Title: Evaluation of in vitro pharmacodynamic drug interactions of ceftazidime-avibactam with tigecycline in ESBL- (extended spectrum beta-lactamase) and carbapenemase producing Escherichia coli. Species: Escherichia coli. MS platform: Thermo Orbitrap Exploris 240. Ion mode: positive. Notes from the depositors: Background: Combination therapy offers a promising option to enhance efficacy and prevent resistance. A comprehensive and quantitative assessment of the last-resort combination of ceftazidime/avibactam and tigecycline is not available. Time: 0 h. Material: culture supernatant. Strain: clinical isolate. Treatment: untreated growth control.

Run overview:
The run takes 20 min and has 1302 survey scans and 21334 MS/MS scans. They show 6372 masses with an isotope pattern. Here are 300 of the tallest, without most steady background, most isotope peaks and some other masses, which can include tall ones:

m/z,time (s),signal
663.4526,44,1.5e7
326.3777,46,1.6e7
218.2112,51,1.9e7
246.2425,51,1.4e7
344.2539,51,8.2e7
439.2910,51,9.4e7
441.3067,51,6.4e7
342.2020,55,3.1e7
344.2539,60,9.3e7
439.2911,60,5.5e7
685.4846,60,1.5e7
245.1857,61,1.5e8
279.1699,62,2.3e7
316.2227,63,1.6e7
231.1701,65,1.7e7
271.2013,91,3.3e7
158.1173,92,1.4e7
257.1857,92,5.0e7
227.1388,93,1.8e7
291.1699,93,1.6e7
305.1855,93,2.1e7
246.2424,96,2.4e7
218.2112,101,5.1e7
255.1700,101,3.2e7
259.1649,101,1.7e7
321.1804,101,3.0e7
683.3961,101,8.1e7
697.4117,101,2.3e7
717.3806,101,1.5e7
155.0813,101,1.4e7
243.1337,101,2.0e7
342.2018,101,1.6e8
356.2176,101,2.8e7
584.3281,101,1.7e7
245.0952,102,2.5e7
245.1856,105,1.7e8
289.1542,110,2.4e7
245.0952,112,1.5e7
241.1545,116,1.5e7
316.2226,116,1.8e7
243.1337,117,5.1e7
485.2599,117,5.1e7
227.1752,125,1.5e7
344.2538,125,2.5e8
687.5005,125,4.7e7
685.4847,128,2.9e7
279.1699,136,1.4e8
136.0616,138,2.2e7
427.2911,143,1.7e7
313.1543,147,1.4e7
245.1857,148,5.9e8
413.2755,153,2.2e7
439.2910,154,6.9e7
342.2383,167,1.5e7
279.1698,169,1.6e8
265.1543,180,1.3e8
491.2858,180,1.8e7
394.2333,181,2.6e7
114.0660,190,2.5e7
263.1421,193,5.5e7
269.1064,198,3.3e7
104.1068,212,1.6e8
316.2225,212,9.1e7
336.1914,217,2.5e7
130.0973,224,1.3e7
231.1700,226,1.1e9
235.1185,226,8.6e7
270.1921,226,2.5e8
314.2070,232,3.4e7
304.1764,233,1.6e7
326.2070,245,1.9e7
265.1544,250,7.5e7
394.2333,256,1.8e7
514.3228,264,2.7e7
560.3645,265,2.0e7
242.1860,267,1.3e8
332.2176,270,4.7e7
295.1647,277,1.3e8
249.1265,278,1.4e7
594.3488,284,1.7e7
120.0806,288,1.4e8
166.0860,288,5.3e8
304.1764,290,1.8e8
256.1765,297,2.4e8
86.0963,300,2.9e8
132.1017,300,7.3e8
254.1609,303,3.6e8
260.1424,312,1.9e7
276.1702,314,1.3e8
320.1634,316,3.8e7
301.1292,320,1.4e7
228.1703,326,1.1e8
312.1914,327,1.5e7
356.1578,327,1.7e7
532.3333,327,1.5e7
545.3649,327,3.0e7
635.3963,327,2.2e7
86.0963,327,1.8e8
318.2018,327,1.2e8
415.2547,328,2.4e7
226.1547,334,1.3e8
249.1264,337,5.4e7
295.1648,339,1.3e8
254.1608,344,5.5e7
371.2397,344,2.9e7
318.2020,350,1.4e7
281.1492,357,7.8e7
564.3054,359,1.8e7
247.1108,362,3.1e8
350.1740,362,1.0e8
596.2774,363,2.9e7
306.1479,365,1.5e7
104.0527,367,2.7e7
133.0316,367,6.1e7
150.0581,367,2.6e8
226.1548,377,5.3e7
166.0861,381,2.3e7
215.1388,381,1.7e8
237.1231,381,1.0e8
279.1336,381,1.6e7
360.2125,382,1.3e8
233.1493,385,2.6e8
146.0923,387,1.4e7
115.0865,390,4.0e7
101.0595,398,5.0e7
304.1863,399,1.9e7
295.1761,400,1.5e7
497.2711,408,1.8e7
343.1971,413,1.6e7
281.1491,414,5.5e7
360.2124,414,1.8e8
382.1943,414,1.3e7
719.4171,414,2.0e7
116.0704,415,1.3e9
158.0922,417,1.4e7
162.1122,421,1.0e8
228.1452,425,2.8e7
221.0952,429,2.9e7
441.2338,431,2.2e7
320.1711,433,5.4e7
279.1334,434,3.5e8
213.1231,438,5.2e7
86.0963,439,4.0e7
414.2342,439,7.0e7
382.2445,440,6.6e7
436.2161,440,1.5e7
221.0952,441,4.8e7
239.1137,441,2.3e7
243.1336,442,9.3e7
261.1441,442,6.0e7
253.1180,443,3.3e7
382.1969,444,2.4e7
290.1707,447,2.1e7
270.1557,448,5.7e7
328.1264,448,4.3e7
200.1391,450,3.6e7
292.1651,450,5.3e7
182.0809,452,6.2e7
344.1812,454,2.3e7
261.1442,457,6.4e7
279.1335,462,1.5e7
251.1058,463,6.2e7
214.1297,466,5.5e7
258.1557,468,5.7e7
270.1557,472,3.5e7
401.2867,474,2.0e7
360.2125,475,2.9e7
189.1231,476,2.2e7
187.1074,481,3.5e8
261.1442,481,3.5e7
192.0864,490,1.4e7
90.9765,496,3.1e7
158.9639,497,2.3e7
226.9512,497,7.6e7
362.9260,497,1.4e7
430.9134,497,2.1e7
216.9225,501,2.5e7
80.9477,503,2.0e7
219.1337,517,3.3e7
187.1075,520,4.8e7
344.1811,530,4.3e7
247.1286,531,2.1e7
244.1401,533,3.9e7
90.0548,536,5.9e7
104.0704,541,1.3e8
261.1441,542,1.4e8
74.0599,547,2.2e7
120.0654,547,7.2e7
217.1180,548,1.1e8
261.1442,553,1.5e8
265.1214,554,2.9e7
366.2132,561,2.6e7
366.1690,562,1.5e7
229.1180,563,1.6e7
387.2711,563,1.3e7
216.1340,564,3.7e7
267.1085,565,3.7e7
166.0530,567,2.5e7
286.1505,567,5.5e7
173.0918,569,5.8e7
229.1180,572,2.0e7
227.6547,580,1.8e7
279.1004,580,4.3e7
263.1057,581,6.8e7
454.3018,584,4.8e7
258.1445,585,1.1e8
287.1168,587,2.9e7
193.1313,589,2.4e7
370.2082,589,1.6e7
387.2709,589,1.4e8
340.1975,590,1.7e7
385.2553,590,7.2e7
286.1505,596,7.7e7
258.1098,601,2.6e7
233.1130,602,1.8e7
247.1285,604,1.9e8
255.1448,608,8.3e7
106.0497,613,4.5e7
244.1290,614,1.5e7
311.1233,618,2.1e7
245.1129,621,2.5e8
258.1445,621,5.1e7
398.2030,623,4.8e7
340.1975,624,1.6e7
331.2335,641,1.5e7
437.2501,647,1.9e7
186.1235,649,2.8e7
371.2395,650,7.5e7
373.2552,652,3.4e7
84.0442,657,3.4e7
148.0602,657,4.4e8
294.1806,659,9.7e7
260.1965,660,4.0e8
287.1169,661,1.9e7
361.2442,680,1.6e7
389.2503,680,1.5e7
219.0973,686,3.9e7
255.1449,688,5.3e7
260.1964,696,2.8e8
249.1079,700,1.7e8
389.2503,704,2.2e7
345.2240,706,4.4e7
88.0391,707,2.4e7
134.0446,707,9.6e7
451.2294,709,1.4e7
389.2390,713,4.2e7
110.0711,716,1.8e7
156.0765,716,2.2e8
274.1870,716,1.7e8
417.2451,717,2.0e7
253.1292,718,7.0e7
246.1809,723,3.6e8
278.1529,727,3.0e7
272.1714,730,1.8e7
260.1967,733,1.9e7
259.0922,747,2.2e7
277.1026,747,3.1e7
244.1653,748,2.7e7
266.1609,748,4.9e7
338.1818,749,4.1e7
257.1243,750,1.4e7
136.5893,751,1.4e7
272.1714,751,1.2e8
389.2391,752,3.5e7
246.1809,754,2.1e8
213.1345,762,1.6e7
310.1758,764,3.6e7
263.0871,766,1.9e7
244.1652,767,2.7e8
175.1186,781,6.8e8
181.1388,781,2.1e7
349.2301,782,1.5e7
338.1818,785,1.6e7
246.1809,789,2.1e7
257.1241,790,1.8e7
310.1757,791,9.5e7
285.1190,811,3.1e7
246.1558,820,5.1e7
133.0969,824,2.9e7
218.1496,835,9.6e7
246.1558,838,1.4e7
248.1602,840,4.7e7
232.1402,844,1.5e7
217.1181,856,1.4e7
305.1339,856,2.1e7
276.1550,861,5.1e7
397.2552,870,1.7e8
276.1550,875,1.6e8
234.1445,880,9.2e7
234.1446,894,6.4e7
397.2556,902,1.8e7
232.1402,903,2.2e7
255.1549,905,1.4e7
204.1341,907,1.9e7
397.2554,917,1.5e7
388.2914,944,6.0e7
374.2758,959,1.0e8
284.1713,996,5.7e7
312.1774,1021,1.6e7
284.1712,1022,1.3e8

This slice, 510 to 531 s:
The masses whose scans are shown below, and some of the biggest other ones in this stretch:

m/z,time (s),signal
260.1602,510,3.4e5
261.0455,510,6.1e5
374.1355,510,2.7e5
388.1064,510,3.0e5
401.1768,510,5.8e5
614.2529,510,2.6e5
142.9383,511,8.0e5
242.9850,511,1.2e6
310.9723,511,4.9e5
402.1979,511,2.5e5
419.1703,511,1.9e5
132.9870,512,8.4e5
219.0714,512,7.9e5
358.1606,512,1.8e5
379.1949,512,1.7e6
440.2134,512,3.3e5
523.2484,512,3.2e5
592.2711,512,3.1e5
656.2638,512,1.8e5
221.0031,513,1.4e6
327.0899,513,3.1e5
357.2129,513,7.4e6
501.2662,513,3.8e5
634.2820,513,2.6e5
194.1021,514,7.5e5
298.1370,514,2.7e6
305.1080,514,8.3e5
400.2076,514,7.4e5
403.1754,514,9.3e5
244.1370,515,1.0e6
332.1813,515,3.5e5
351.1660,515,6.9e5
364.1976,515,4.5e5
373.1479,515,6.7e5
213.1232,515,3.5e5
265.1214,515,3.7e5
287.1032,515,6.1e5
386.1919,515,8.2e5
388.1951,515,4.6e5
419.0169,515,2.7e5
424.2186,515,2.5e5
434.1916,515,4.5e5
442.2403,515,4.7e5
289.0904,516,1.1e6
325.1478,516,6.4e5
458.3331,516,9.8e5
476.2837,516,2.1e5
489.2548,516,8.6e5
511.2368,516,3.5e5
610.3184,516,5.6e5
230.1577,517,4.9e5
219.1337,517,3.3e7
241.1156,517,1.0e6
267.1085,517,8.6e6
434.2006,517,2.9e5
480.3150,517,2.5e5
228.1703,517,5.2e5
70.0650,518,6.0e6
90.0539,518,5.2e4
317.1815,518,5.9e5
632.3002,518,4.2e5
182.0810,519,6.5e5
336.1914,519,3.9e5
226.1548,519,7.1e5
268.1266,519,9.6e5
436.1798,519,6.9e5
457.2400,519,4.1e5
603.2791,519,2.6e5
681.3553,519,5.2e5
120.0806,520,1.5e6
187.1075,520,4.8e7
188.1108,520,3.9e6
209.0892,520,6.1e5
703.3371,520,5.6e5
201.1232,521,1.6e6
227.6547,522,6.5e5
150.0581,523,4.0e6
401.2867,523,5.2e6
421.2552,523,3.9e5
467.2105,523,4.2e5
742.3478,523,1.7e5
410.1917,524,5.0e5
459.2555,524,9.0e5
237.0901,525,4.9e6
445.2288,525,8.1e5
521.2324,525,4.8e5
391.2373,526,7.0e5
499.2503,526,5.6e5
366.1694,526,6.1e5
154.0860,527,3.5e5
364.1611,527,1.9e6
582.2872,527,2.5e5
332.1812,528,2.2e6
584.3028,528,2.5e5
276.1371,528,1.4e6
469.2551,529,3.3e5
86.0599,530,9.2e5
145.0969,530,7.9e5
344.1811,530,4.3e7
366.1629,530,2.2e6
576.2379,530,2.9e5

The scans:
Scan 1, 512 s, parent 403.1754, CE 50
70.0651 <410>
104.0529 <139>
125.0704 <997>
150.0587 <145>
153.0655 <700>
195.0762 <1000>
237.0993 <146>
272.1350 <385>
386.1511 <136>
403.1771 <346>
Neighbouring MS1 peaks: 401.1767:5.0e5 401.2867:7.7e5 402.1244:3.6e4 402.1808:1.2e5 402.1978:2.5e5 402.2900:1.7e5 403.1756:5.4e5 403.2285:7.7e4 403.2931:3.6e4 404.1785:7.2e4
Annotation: Fragments with one fitting formula: 153.0655 C7H9N2O2+, 125.0704 C6H9N2O+, 70.0651 C4H8N+. Ranked ion formulas (unconfirmed): C15H27N6O5S+ 0.34.

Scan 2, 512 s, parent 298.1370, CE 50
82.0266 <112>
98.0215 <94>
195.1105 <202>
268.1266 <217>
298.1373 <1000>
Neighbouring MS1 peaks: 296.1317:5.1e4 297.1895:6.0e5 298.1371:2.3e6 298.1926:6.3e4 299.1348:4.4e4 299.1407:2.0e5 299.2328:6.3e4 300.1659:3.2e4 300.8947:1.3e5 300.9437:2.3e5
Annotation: Ion C11H21N3NaO5+, likely [M+Na]+ of C11H21N3O5; structure open.
Possible structures for C11H21N3O5 [M+Na]+ (probability):
  Ser-Ile-Gly, CCC(C)C(NC(=O)C(N)CO)C(=O)NCC(=O)O, p=0.08
  Ser-Leu-Gly, CC(C)CC(NC(=O)C(N)CO)C(=O)NCC(=O)O, p=0.04
  other, p=0.88
Fragment ions:
  82.0266 = C2H5NNaO+
  98.0215 = C2H5NNaO2+
  195.1105 = C8H16N2NaO2+
  268.1266 = C10H19N3NaO4+ loss of CH2O
  298.1373 = precursor

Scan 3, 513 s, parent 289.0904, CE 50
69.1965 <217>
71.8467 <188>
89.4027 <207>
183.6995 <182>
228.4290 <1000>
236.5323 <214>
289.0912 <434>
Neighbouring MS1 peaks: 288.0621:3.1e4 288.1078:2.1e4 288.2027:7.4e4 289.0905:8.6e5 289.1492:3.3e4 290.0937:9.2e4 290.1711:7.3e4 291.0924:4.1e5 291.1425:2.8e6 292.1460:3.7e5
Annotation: The ion is C11H14N4NaO4+. This ion alone may not settle the call. Much of the strong signal is not assigned to this ion.

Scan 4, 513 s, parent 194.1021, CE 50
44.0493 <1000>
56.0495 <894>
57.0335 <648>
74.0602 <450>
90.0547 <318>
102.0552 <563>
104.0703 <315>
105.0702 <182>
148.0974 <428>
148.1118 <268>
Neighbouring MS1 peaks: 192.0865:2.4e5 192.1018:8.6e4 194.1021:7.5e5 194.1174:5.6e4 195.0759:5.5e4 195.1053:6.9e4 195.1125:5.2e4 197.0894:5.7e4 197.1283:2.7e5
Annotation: Ion C7H16NO5+, likely [M+H]+ of C7H15NO5; structure open.
Possible structures for C7H15NO5 [M+H]+ (probability):
  CC(NCC(O)C(O)CO)C(=O)O, p=0.32
  CC(NC(CO)(CO)CO)C(=O)O, p=0.16
  CC(O)C(=O)NC(CO)(CO)CO, p=0.04
  other, p=0.48
Fragment ions:
  44.0493 = C2H6N+
  56.0495 = C3H6N+
  57.0335 = C3H5O+
  74.0602 = C3H8NO+
  90.0547 = C3H8NO2+
  102.0552 = C4H8NO2+ loss of C3H8O3
  104.0703 = C4H10NO2+ loss of C3H6O3
  148.0974 = C6H14NO3+ loss of CH2O2

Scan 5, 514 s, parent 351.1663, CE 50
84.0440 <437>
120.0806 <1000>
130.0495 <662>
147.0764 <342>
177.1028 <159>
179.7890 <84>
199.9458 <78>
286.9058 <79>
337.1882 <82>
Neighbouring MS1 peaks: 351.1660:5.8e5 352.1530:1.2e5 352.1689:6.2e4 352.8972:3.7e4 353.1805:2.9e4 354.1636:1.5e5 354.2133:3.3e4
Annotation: Ion C16H23N4O5+, likely [M+H]+ of C16H22N4O5; structure open.
Possible structures for C16H22N4O5 [M+H]+ (probability):
  Gly-Phe-Gln, NCC(=O)NC(Cc1ccccc1)C(=O)NC(CCC(N)=O)C(=O)O, p=0.15
  Phe-Gly-Gln, NC(=O)CCC(NC(=O)CNC(=O)C(N)Cc1ccccc1)C(=O)O, p=0.06
  other, p=0.79
Fragment ions:
  84.0440 = C4H6NO+
  120.0806 = C8H10N+
  130.0495 = C5H8NO3+
  147.0764 = C5H11N2O3+
  177.1028 = C10H13N2O+

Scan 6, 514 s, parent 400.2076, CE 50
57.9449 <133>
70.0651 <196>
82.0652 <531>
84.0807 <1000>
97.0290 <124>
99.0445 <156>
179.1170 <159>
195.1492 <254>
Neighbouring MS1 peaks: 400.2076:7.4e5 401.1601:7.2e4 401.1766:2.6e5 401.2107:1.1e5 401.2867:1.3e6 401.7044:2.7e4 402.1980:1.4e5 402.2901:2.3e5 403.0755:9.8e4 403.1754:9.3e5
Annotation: Fragments with one fitting formula: 84.0807 C5H10N+, 82.0652 C5H8N+, 70.0651 C4H8N+. Ranked ion formulas (unconfirmed): C18H30N3O7+ 0.38.

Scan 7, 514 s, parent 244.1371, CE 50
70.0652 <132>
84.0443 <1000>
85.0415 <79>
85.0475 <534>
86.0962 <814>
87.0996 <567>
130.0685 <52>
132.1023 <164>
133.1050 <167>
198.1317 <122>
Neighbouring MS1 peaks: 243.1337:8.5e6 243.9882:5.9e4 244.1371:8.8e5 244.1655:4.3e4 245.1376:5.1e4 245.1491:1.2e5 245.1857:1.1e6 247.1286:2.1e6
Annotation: Ion C11H19N2O4+, likely [M+H]+ of C11H18N2O4; structure open. What was isolated is the M+1 isotope of that ion.

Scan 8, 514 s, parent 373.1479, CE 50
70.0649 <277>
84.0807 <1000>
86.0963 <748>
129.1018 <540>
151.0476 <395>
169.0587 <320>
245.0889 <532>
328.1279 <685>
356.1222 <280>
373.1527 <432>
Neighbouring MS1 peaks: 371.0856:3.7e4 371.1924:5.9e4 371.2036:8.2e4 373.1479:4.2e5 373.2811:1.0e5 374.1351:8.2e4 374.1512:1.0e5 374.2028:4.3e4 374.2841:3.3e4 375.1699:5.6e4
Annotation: Appears at about the same time as scan 5, and together they fit one molecule, C16H22N4O5, as [M+H]+ there and [M+Na]+ here. That would make the ion C16H22N4NaO5+.
Fragment ions:
  70.0649 = C4H8N+
  84.0807 = C5H10N+
  86.0963 = C5H12N+
  129.1018 = C6H13N2O+
  151.0476 = C5H8N2NaO2+
  169.0587 = C5H10N2NaO3+
  245.0889 = C11H14N2NaO3+
  356.1222 = C16H19N3NaO5+ loss of NH3

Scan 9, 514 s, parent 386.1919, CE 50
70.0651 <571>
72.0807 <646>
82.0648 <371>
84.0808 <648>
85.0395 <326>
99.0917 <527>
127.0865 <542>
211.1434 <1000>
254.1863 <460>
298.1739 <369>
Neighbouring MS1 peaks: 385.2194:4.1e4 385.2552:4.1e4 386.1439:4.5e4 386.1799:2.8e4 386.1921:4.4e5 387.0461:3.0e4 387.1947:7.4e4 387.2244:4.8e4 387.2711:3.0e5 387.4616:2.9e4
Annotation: Ion formula probably C17H28N3O7+.
Fragment ions:
  70.0651 = C4H8N+
  72.0807 = C4H10N+
  82.0648 = C5H8N+
  84.0808 = C5H10N+
  85.0395 = C3H5N2O+
  99.0917 = C5H11N2+
  127.0865 = C6H11N2O+
  211.1434 = C11H19N2O2+
  254.1863 = C13H24N3O2+

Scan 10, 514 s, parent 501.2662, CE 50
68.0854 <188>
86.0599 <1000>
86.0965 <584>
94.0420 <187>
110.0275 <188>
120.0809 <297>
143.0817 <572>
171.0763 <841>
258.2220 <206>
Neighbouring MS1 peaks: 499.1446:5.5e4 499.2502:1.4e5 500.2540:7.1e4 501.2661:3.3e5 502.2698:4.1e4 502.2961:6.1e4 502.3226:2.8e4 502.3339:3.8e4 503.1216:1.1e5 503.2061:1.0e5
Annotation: Fragments with one fitting formula: 171.0763 C7H11N2O3+, 143.0817 C6H11N2O2+, 120.0809 C8H10N+, 86.0965 C5H12N+, 86.0599 C4H8NO+.

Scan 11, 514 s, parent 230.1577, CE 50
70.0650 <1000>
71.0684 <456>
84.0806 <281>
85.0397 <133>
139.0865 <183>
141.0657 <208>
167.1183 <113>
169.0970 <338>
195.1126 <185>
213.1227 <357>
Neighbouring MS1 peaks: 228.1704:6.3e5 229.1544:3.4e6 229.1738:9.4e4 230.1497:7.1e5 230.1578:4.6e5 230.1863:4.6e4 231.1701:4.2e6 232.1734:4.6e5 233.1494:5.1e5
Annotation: Ion formula probably C11H21N2O3+. What was isolated is the M+1 isotope of that ion. The spectrum may be mixed.

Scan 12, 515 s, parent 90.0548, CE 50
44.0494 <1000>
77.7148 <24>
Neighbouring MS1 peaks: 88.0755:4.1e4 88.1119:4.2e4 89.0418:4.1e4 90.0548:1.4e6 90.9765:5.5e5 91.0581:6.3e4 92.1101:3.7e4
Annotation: Ion C3H8NO2+, likely [M+H]+ of C3H7NO2; structure open. This scan alone may not settle the call.
Possible structures for C3H7NO2 [M+H]+ (probability):
  Alanine, CC(N)C(=O)O, p=0.31
  Sarcosine, CNCC(=O)O, p=0.03
  other, p=0.66
Fragment ions:
  44.0494 = C2H6N+ loss of CH2O2

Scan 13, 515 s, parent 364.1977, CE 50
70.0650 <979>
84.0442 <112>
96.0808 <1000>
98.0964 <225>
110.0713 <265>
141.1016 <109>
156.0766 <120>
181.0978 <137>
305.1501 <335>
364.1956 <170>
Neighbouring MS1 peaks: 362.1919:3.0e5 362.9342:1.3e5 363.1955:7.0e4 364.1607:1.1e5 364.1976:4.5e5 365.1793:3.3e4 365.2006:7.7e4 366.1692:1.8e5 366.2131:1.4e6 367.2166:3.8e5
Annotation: Ion C17H26N5O4+, likely [M+H]+ of C17H25N5O4; structure open. This scan alone may not settle the call.
Fragment ions:
  70.0650 = C4H8N+
  84.0442 = C4H6NO+
  96.0808 = C6H10N+
  98.0964 = C6H12N+
  110.0713 = C5H8N3+
  141.1016 = C7H13N2O+
  156.0766 = C6H10N3O2+
  181.0978 = C9H13N2O2+
  305.1501 = C16H21N2O4+ loss of CH5N3
  364.1956 = precursor

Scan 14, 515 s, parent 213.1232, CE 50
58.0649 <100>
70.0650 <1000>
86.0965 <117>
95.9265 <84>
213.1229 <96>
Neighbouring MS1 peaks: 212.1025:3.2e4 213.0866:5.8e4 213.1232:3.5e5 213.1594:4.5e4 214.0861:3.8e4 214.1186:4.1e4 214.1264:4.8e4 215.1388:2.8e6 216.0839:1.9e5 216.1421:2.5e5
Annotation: Ion C10H17N2O3+, likely [M+H]+ of C10H16N2O3; structure open.
Fragment ions:
  58.0649 = C3H8N+
  70.0650 = C4H8N+
  86.0965 = C5H12N+
  213.1229 = precursor

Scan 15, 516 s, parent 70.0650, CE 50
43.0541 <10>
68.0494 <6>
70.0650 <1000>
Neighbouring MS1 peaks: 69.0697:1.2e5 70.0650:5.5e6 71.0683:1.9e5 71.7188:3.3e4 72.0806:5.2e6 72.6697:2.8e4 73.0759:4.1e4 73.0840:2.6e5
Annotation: The ion is C4H8N+. May be an in-source fragment.
Fragment ions:
  43.0541 = C3H7+ loss of HCN
  70.0650 = precursor

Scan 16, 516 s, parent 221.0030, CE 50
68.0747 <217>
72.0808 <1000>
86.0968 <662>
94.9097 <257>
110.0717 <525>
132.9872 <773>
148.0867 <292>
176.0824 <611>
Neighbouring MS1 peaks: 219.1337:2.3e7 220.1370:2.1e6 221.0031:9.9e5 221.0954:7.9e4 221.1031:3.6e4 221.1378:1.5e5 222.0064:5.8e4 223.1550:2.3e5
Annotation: No annotation.

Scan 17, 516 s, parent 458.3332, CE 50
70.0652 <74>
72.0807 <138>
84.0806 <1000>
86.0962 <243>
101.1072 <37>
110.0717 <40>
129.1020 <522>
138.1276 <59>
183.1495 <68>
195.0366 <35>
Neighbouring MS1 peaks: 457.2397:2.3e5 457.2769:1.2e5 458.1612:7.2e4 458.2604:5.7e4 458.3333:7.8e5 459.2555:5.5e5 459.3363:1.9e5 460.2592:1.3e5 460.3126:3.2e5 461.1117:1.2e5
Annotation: The ion is C22H44N5O5+.
Fragment ions:
  70.0652 = C4H8N+
  72.0807 = C4H10N+
  84.0806 = C5H10N+
  86.0962 = C5H12N+
  129.1020 = C6H13N2O+
  138.1276 = C9H16N+
  183.1495 = C10H19N2O+

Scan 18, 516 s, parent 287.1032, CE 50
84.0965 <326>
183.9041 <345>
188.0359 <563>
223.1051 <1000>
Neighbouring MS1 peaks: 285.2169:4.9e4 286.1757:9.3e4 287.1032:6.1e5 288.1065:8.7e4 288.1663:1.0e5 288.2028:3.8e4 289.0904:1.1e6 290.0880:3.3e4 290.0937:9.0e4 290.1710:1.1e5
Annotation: Ion C10H20N2NaO4S+, likely [M+Na]+ of C10H20N2O4S; structure open. This scan alone may not settle the call.
Possible structures for C10H20N2O4S [M+Na]+ (probability):
  CC(C)C(N)C(=O)NC(CC[S+](C)[O-])C(=O)O, p=0.22
  CC(C)C(NC(=O)C(N)CCS(C)=O)C(=O)O (in silico), p=0.05
  other, p=0.73
Fragment ions:
  188.0359 = C5H11NNaO3S+ loss of C5H9NO
  223.1051 = C9H16N2NaO3+ loss of CH4OS

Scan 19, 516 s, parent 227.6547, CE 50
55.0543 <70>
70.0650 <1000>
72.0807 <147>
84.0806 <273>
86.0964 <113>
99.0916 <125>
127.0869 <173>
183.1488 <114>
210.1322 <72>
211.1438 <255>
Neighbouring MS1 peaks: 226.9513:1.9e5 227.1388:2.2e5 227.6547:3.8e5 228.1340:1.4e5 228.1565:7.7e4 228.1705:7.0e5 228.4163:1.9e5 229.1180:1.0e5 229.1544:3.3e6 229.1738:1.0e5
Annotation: No confident match or formula.

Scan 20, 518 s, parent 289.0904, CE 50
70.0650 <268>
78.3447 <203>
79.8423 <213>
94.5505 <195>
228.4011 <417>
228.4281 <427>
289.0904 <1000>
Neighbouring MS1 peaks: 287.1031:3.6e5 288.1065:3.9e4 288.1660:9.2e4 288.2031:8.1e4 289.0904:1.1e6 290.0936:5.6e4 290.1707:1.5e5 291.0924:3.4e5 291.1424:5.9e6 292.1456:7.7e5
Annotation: The ion is C11H14N4NaO4+. This ion alone may not settle the call. Much of the strong signal is not assigned to this ion.

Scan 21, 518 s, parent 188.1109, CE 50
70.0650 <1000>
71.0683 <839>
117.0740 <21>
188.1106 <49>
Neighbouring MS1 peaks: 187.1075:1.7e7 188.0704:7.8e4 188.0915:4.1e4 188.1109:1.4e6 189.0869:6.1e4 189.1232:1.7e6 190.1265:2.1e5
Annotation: The ion is C8H15N2O3+. What was isolated is the M+1 isotope of that ion.

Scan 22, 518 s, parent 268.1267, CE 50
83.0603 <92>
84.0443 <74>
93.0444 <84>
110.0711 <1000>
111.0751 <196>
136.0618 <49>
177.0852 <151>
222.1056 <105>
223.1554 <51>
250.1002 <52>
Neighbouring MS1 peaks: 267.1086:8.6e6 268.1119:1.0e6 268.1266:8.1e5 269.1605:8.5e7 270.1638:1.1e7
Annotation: Ion C10H19N3NaO4+, likely [M+Na]+ of C10H19N3O4; structure open. This ion alone may not settle the call.
Fragment ions:
  83.0603 = C4H7N2+
  84.0443 = C4H6NO+
  93.0444 = C5H5N2+
  110.0711 = C5H8N3+

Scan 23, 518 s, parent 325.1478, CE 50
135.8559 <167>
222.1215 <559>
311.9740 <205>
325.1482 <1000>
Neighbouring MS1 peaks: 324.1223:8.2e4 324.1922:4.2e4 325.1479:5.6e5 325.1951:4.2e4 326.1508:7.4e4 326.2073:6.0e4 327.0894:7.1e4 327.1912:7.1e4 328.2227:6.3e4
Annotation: Ion formula probably C12H22N4NaO5+. This scan alone may not settle the call.
Possible structures for C12H22N4O5 [M+Na]+ (probability):
  CC(C)CC(NC(=O)CN)C(=O)NCC(=O)NCC(=O)O, p=0.20
  other, p=0.80
Fragment ions:
  222.1215 = C9H17N3NaO2+
  325.1482 = precursor

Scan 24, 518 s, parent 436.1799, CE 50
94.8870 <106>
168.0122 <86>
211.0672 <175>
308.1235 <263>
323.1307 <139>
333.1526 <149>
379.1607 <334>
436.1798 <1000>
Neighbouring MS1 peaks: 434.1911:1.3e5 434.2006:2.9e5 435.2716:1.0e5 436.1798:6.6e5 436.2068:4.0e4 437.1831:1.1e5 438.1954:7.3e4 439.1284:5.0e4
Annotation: Ion C17H27N5NaO7+, likely [M+Na]+ of C17H27N5O7; structure open. Class: Polypeptides. This scan alone may not settle the call.
Possible structures for C17H27N5O7 [M+Na]+ (probability):
  CC(=O)NC(C)C(=O)N1CCCC1C(=O)NCC(=O)NC(C)C(=O)NCC(=O)O (in silico), p=0.11
  other, p=0.89
Fragment ions:
  211.0672 = C4H11N4O6+
  308.1235 = C14H18N3O5+
  333.1526 = C14H22N4NaO4+
  379.1607 = C17H23N4O6+
  436.1798 = precursor

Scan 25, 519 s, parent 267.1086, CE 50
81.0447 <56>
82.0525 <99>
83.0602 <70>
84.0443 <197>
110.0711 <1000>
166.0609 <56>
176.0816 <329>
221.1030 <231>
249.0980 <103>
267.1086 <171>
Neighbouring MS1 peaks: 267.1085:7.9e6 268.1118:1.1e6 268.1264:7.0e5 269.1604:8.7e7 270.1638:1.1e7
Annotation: [M+H]+ of C11H14N4O4; a weak lead is O=C1CCC(C(=O)NC(Cc2cnc[nH]2)C(=O)O)N1 or something close to it.
Possible structures for C11H14N4O4 [M+H]+ (probability):
  O=C1CCC(C(=O)NC(Cc2cnc[nH]2)C(=O)O)N1, p=0.36
  other, p=0.64
Fragment ions:
  81.0447 = C4H5N2+
  83.0602 = C4H7N2+
  84.0443 = C4H6NO+
  110.0711 = C5H8N3+
  166.0609 = C7H8N3O2+
  176.0816 = C9H10N3O+ loss of C2H5NO3
  221.1030 = C10H13N4O2+ loss of CH2O2
  249.0980 = C11H13N4O3+ loss of H2O
  267.1086 = precursor

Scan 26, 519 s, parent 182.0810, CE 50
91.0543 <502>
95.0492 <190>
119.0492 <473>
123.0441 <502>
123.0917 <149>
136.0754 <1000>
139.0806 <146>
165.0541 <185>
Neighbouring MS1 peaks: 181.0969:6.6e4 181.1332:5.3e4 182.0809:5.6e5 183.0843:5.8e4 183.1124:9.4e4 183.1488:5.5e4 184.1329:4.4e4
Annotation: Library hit: Tyrosine; C9H11NO3; [M+H]+; NC(Cc1ccc(O)cc1)C(=O)O.
Fragment ions:
  91.0543 = C7H7+ loss of C2H5NO3
  95.0492 = C6H7O+ loss of C3H5NO2
  119.0492 = C8H7O+ loss of CH5NO2
  123.0441 = C7H7O2+ loss of C2H5NO
  136.0754 = C8H10NO+ loss of CH2O2
  165.0541 = C9H9O3+ loss of NH3

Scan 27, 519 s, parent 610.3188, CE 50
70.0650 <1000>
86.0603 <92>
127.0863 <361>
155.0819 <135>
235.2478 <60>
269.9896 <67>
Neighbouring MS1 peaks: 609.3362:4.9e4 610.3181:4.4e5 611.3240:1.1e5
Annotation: Ion formula probably C27H44N7O9+.
Fragment ions:
  70.0650 = C4H8N+
  86.0603 = C4H8NO+
  127.0863 = C6H11N2O+
  155.0819 = C7H11N2O2+

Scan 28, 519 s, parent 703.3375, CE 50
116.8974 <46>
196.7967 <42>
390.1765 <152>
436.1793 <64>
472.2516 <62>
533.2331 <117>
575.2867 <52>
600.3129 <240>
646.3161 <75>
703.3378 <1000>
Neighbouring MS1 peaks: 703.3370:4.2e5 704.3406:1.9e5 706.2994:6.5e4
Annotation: Ion C30H48N8NaO10+, likely [M+Na]+ of C30H48N8O10; structure open.
Fragment ions:
  533.2331 = C22H34N6NaO8+
  575.2867 = C21H42N7NaO10+•
  600.3129 = C29H42N7O7+
  646.3161 = C28H45N7NaO9+ loss of C2H3NO
  703.3378 = precursor

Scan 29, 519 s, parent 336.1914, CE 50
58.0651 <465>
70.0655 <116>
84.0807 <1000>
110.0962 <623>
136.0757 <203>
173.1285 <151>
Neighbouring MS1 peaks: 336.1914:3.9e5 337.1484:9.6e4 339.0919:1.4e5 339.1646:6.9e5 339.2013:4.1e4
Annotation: Ion C17H26N3O4+, likely [M+H]+ of C17H25N3O4; structure open.
Possible structures for C17H25N3O4 [M+H]+ (probability):
  NCCCN1CCCC1C(=O)NC(Cc1ccc(O)cc1)C(=O)O (in silico), p=0.12
  other, p=0.88
Fragment ions:
  58.0651 = C3H8N+
  70.0655 = C4H8N+
  84.0807 = C5H10N+
  110.0962 = C7H12N+
  136.0757 = C8H10NO+
  173.1285 = C8H17N2O2+

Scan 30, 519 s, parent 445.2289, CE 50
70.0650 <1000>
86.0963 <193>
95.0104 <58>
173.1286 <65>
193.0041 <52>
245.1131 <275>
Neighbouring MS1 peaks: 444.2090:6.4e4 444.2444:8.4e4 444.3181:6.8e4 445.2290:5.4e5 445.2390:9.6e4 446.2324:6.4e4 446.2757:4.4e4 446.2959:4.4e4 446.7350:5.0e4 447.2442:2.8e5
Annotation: Ion C19H33N4O8+, likely [M+H]+ of C19H32N4O8; structure open.
Fragment ions:
  70.0650 = C4H8N+
  86.0963 = C5H12N+
  173.1286 = C8H17N2O2+
  245.1131 = C10H17N2O5+

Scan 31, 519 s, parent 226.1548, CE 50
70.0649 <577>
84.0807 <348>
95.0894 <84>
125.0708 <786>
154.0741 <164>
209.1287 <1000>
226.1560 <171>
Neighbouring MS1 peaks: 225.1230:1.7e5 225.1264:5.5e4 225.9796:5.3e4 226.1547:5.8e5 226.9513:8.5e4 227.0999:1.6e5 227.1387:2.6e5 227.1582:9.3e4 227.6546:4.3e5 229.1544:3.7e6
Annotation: Ion C11H20N3O2+, likely [M+H]+ of C11H19N3O2; structure open.
Fragment ions:
  70.0649 = C4H8N+
  84.0807 = C5H10N+
  125.0708 = C6H9N2O+
  154.0741 = C7H10N2O2+•
  209.1287 = C11H17N2O2+ loss of NH3
  226.1560 = precursor

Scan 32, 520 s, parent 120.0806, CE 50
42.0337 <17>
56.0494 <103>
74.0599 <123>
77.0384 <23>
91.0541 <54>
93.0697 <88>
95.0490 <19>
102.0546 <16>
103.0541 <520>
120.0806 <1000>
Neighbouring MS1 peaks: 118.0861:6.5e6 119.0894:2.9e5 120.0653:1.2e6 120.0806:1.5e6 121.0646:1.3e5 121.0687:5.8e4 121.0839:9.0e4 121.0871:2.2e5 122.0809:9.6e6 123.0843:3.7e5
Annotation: The ion is C8H10N+. May be an in-source fragment.
Fragment ions:
  56.0494 = C3H6N+ loss of C5H4
  77.0384 = C6H5+ loss of C2H5N
  91.0541 = C7H7+ loss of CH3N
  93.0697 = C7H9+ loss of HCN
  103.0541 = C8H7+ loss of NH3
  120.0806 = precursor

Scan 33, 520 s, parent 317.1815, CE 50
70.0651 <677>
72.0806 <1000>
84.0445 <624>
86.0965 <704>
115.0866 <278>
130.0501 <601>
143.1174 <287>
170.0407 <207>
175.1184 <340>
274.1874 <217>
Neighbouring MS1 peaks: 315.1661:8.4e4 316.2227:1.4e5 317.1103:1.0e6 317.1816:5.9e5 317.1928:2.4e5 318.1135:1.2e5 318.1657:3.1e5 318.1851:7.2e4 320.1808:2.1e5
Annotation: Ion C13H25N4O5+, likely [M+H]+ of C13H24N4O5; structure open.
Fragment ions:
  70.0651 = C4H8N+
  72.0806 = C4H10N+
  84.0445 = C4H6NO+
  86.0965 = C5H12N+
  115.0866 = C5H11N2O+
  130.0501 = C5H8NO3+
  143.1174 = C7H15N2O+
  175.1184 = C6H15N4O2+

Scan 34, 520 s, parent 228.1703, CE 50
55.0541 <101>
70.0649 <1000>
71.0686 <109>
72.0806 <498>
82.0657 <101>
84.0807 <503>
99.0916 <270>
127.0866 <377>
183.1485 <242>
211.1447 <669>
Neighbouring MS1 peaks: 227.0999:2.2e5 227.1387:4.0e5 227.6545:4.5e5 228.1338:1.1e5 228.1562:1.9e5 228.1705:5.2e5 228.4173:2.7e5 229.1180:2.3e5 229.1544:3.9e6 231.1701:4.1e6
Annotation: The ion is C11H22N3O2+.
Possible structures for C11H21N3O2 [M+H]+ (probability):
  CC(C)CC1NC(=O)C(CCCN)NC1=O (in silico), p=0.07
  3-(4-aminobutyl)-6-propan-2-ylpiperazine-2,5-dione, CC(C)C1NC(=O)C(CCCCN)NC1=O (in silico), p=0.04
  other, p=0.89
Fragment ions:
  55.0541 = C4H7+
  70.0649 = C4H8N+
  72.0806 = C4H10N+
  82.0657 = C5H8N+
  84.0807 = C5H10N+
  99.0916 = C5H11N2+
  127.0866 = C6H11N2O+
  183.1485 = C10H19N2O+ loss of CH3NO
  211.1447 = C11H19N2O2+ loss of NH3

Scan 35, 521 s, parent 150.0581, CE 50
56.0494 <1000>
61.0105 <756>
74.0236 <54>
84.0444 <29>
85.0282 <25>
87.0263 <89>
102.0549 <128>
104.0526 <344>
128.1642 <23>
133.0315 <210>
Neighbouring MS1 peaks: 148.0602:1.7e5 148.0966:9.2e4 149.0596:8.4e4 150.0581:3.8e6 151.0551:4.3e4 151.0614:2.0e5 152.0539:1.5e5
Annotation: Neutral formula C5H11NO2S ([M+H]+); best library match Methionine, SMILES CSCCC(N)C(=O)O.
Fragment ions:
  56.0494 = C3H6N+ loss of C2H6O2S
  61.0105 = C2H5S+ loss of C3H7NO2
  74.0236 = C2H4NO2+ loss of C3H8S
  84.0444 = C4H6NO+
  85.0282 = C4H5O2+
  87.0263 = C4H7S+ loss of CH5NO2
  102.0549 = C4H8NO2+ loss of CH4S
  104.0526 = C4H10NS+ loss of CH2O2
  133.0315 = C5H9O2S+ loss of NH3

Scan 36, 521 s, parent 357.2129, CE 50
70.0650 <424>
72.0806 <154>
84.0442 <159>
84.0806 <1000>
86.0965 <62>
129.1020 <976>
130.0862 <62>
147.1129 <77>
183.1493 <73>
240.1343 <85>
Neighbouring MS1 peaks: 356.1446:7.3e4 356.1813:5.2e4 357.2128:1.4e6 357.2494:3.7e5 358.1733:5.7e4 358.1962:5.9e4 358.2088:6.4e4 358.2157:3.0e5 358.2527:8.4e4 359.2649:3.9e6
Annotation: The ion is C16H29N4O5+.
Fragment ions:
  70.0650 = C4H8N+
  72.0806 = C4H10N+
  84.0442 = C4H6NO+
  84.0806 = C5H10N+
  86.0965 = C5H12N+
  129.1020 = C6H13N2O+
  130.0862 = C6H12NO2+
  147.1129 = C6H15N2O2+
  183.1493 = C10H19N2O+
  240.1343 = C11H18N3O3+

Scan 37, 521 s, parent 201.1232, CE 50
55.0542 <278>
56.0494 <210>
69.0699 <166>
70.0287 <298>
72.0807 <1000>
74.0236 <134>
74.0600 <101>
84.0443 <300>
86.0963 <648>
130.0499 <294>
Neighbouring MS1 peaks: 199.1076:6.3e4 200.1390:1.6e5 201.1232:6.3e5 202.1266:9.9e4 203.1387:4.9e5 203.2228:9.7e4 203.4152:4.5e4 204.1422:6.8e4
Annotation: The ion is C9H17N2O3+. May be an in-source fragment.
Fragment ions:
  55.0542 = C4H7+
  56.0494 = C3H6N+
  69.0699 = C5H9+
  70.0287 = C3H4NO+
  72.0807 = C4H10N+
  74.0236 = C2H4NO2+
  74.0600 = C3H8NO+
  84.0443 = C4H6NO+
  86.0963 = C5H12N+
  130.0499 = C5H8NO3+ loss of C4H9N

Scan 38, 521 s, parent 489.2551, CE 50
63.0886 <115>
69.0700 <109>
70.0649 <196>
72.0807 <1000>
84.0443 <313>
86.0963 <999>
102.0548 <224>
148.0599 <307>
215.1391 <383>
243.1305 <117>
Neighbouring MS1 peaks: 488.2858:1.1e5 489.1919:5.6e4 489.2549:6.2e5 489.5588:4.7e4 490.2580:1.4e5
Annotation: Ion C21H37N4O9+, likely [M+H]+ of C21H36N4O9; structure open.
Fragment ions:
  69.0700 = C5H9+
  70.0649 = C4H8N+
  72.0807 = C4H10N+
  84.0443 = C4H6NO+
  86.0963 = C5H12N+
  102.0548 = C4H8NO2+
  148.0599 = C5H10NO4+
  215.1391 = C10H19N2O3+
  243.1305 = C6H19N4O6+

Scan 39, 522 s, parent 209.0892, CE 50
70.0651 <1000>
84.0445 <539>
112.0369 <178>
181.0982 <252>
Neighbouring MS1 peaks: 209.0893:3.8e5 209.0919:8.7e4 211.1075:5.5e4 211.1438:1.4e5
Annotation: The ion is C8H14N2NaO3+. This ion alone may not settle the call.
Fragment ions:
  70.0651 = C4H8N+
  84.0445 = C4H6NO+
  112.0369 = C3H7NNaO2+ loss of C5H7NO

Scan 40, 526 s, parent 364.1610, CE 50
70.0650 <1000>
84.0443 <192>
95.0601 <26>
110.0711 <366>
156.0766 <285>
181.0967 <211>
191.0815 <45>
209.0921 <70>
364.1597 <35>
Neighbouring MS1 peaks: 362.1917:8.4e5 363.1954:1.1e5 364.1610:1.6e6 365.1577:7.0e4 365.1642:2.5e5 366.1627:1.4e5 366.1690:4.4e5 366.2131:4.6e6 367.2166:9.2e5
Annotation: Ion C16H22N5O5+, likely [M+H]+ of C16H21N5O5; structure open. Class: Polypeptides.
Possible structures (probability):
  O=C1CCC(C(=O)N2CCCC2C(=O)NC(Cc2cnc[nH]2)C(=O)O)N1 as [M+H]+ (in silico), p=0.17
  NC(CCC(=O)O)C(=O)N1CCCC1C(=O)NC(Cc1cnc[nH]1)C(=O)O as [M+H-H2O]+, p=0.08
  O=C1CCC(C(=O)NC(CC2C=NC=N2)C(=O)N2CCCC2C(=O)O)N1 as [M+H]+, p=0.03
  other, p=0.72
Fragment ions:
  70.0650 = C4H8N+
  84.0443 = C4H6NO+
  110.0711 = C5H8N3+
  156.0766 = C6H10N3O2+
  181.0967 = C9H13N2O2+
  191.0815 = C10H11N2O2+
  209.0921 = C10H13N2O3+
  364.1597 = precursor

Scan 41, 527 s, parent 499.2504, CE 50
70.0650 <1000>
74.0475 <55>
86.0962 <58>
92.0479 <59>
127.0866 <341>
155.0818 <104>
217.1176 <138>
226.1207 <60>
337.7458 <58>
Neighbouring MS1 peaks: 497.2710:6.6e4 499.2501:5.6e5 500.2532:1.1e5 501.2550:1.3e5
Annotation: Ion C21H35N6O8+, likely [M+H]+ of C21H34N6O8; structure open. Class: Polypeptides.
Fragment ions:
  70.0650 = C4H8N+
  86.0962 = C5H12N+
  127.0866 = C6H11N2O+
  155.0818 = C7H11N2O2+
  217.1176 = C9H17N2O4+

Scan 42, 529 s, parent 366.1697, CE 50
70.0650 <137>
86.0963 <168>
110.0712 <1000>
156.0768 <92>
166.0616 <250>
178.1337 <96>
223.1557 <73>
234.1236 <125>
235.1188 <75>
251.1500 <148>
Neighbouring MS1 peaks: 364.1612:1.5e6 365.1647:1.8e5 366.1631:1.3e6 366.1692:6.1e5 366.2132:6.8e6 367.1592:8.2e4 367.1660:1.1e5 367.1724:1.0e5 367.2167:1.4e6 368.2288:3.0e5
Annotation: Ion C14H28N3O6S+, likely [M+H]+ of C14H27N3O6S; structure open. This ion alone may not settle the call. The spectrum may be mixed.
Fragment ions:
  70.0650 = C4H8N+
  86.0963 = C5H12N+
  110.0712 = C5H8N3+
  156.0768 = C6H10N3O2+
  166.0616 = C7H8N3O2+
  178.1337 = C10H16N3+
  234.1236 = C12H16N3O2+

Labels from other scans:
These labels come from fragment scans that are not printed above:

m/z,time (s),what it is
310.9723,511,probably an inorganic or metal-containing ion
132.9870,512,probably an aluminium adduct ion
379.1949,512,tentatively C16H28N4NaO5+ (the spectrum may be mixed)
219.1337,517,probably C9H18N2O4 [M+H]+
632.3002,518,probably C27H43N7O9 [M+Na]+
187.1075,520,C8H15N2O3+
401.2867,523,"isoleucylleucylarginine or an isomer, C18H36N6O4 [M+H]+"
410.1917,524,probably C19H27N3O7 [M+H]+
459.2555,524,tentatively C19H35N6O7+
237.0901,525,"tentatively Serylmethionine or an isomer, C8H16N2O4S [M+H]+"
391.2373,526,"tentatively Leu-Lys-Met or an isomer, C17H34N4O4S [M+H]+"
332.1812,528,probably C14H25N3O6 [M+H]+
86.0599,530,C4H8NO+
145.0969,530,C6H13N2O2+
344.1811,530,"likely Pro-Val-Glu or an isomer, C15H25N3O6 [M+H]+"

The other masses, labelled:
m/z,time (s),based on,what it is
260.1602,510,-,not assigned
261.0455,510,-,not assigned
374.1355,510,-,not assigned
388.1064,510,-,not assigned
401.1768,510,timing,probably [M+2Na-H]+ of the molecule that gives 379.1949 (tentatively C16H28N4O5)
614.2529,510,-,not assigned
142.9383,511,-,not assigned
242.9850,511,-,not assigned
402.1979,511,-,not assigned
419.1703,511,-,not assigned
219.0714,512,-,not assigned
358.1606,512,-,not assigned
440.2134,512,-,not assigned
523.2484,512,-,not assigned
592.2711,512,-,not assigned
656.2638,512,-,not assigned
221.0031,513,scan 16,not assigned
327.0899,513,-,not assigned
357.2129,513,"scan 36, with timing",probably [M+H]+ of the molecule that gives 379.1949 (tentatively C16H28N4O5)
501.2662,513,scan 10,not assigned
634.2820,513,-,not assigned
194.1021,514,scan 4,probably C7H15NO5 [M+H]+
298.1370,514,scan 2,probably C11H21N3O5 [M+Na]+
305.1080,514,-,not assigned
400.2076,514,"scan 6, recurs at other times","not assigned (perhaps background, or a peak's tail)"
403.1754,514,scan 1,not assigned
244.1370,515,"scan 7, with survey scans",probably an isotope peak of 243.1337
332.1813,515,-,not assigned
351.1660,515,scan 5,probably C16H22N4O5 [M+H]+
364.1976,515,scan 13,probably C17H25N5O4 [M+H]+
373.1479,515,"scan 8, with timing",probably [M+Na]+ of the molecule that gives 351.1660 (C16H22N4O5)
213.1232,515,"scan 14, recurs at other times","probably C10H16N2O3 [M+H]+ (perhaps background, or a peak's tail)"
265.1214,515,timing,probably [M+H]+ of the molecule that gives 287.1032 (C10H20N2O4S)
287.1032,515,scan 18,probably C10H20N2O4S [M+Na]+
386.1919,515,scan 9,tentatively C17H28N3O7+
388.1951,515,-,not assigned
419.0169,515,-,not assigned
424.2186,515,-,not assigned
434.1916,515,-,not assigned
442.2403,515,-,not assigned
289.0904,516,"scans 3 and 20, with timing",probably [M+Na]+ of the molecule that gives 267.1085 (tentatively O=C1CCC(C(=O)NC(Cc2cnc[nH]2)C(=O)O)N1 or an isomer)
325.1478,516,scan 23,tentatively C12H22N4NaO5+
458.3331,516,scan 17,C22H44N5O5+
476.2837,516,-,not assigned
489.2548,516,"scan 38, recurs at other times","probably C21H36N4O9 [M+H]+ (perhaps background, or a peak's tail)"
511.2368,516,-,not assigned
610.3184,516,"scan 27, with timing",probably [M+H]+ of the molecule that gives 632.3002 (C27H43N7O9)
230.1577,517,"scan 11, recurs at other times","perhaps an isotope peak of C11H21N2O3+ (perhaps background, or a peak's tail)"
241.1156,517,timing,probably [M+Na]+ of the molecule that gives 219.1337 (C9H18N2O4)
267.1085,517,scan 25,"tentatively O=C1CCC(C(=O)NC(Cc2cnc[nH]2)C(=O)O)N1 or an isomer, C11H14N4O4 [M+H]+"
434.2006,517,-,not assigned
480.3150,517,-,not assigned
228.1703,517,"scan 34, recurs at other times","C11H22N3O2+ (perhaps background, or a peak's tail)"
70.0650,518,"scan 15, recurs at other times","C4H8N+ (perhaps background, or a peak's tail)"
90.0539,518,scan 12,probably C3H7NO2 [M+H]+
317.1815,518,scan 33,probably C13H24N4O5 [M+H]+
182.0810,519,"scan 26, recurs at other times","putatively Tyrosine, C9H11NO3 [M+H]+ (perhaps background, or a peak's tail)"
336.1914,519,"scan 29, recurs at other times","probably C17H25N3O4 [M+H]+ (perhaps background, or a peak's tail)"
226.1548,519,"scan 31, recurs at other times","probably C11H19N3O2 [M+H]+ (perhaps background, or a peak's tail)"
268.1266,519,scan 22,probably C10H19N3O4 [M+Na]+
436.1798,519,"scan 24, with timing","C17H27N5NaO7+, probably an in-source fragment of the molecule that gives 703.3371 (C30H48N8O10)"
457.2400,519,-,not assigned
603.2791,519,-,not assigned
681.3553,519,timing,probably [M+H]+ of the molecule that gives 703.3371 (C30H48N8O10)
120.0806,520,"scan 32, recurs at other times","C8H10N+ (perhaps background, or a peak's tail)"
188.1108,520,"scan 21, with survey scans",probably an isotope peak of 187.1075
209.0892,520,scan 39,probably C8H14N2NaO3+
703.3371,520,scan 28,probably C30H48N8O10 [M+Na]+
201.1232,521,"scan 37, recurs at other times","C9H17N2O3+ (perhaps background, or a peak's tail)"
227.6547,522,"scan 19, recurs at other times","not assigned (perhaps background, or a peak's tail)"
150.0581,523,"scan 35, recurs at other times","putatively Methionine, C5H11NO2S [M+H]+ (perhaps background, or a peak's tail)"
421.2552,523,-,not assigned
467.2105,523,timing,probably [M+Na]+ of the molecule that gives 445.2288 (C19H32N4O8)
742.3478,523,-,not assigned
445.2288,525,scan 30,probably C19H32N4O8 [M+H]+
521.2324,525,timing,probably [M+Na]+ of the molecule that gives 499.2503 (C21H34N6O8)
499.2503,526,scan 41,probably C21H34N6O8 [M+H]+
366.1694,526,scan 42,probably C14H27N3O6S [M+H]+ (the spectrum may be mixed)
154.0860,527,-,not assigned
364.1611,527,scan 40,probably C16H21N5O5 [M+H]+
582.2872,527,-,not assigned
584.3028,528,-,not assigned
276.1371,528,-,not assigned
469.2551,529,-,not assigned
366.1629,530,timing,probably [M+Na]+ of the molecule that gives 344.1811 (likely Pro-Val-Glu or an isomer)
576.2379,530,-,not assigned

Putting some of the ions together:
- At 512 s, 3 masses probably come from one molecule, C16H28N4O5: 379.1949 [M+Na]+, 357.2129 [M+H]+ and 401.1768 [M+2Na-H]+.
- At 515 s, 2 masses probably come from one molecule, C16H22N4O5: 351.1660 [M+H]+ and 373.1479 [M+Na]+.
- At 515 s, 2 masses probably come from one molecule, C10H20N2O4S: 287.1032 [M+Na]+ and 265.1214 [M+H]+.
- At 517 s, 2 masses probably come from one molecule, tentatively O=C1CCC(C(=O)NC(Cc2cnc[nH]2)C(=O)O)N1 or an isomer (C11H14N4O4): 267.1085 [M+H]+ and 289.0904 [M+Na]+.
- At 517 s, 2 masses probably come from one molecule, C9H18N2O4: 219.1337 [M+H]+ and 241.1156 [M+Na]+.
- At 518 s, 2 masses probably come from one molecule, C27H43N7O9: 632.3002 [M+Na]+ and 610.3184 [M+H]+.
- At 520 s, 3 masses probably come from one molecule, C30H48N8O10: 703.3371 [M+Na]+, 681.3553 [M+H]+ and 436.1798 fragment.
- At 525 s, 2 masses probably come from one molecule, C19H32N4O8: 445.2288 [M+H]+ and 467.2105 [M+Na]+.
- At 526 s, 2 masses probably come from one molecule, C21H34N6O8: 499.2503 [M+H]+ and 521.2324 [M+Na]+.
- At 530 s, 2 masses probably come from one molecule, likely Pro-Val-Glu or an isomer (C15H25N3O6): 344.1811 [M+H]+ and 366.1629 [M+Na]+.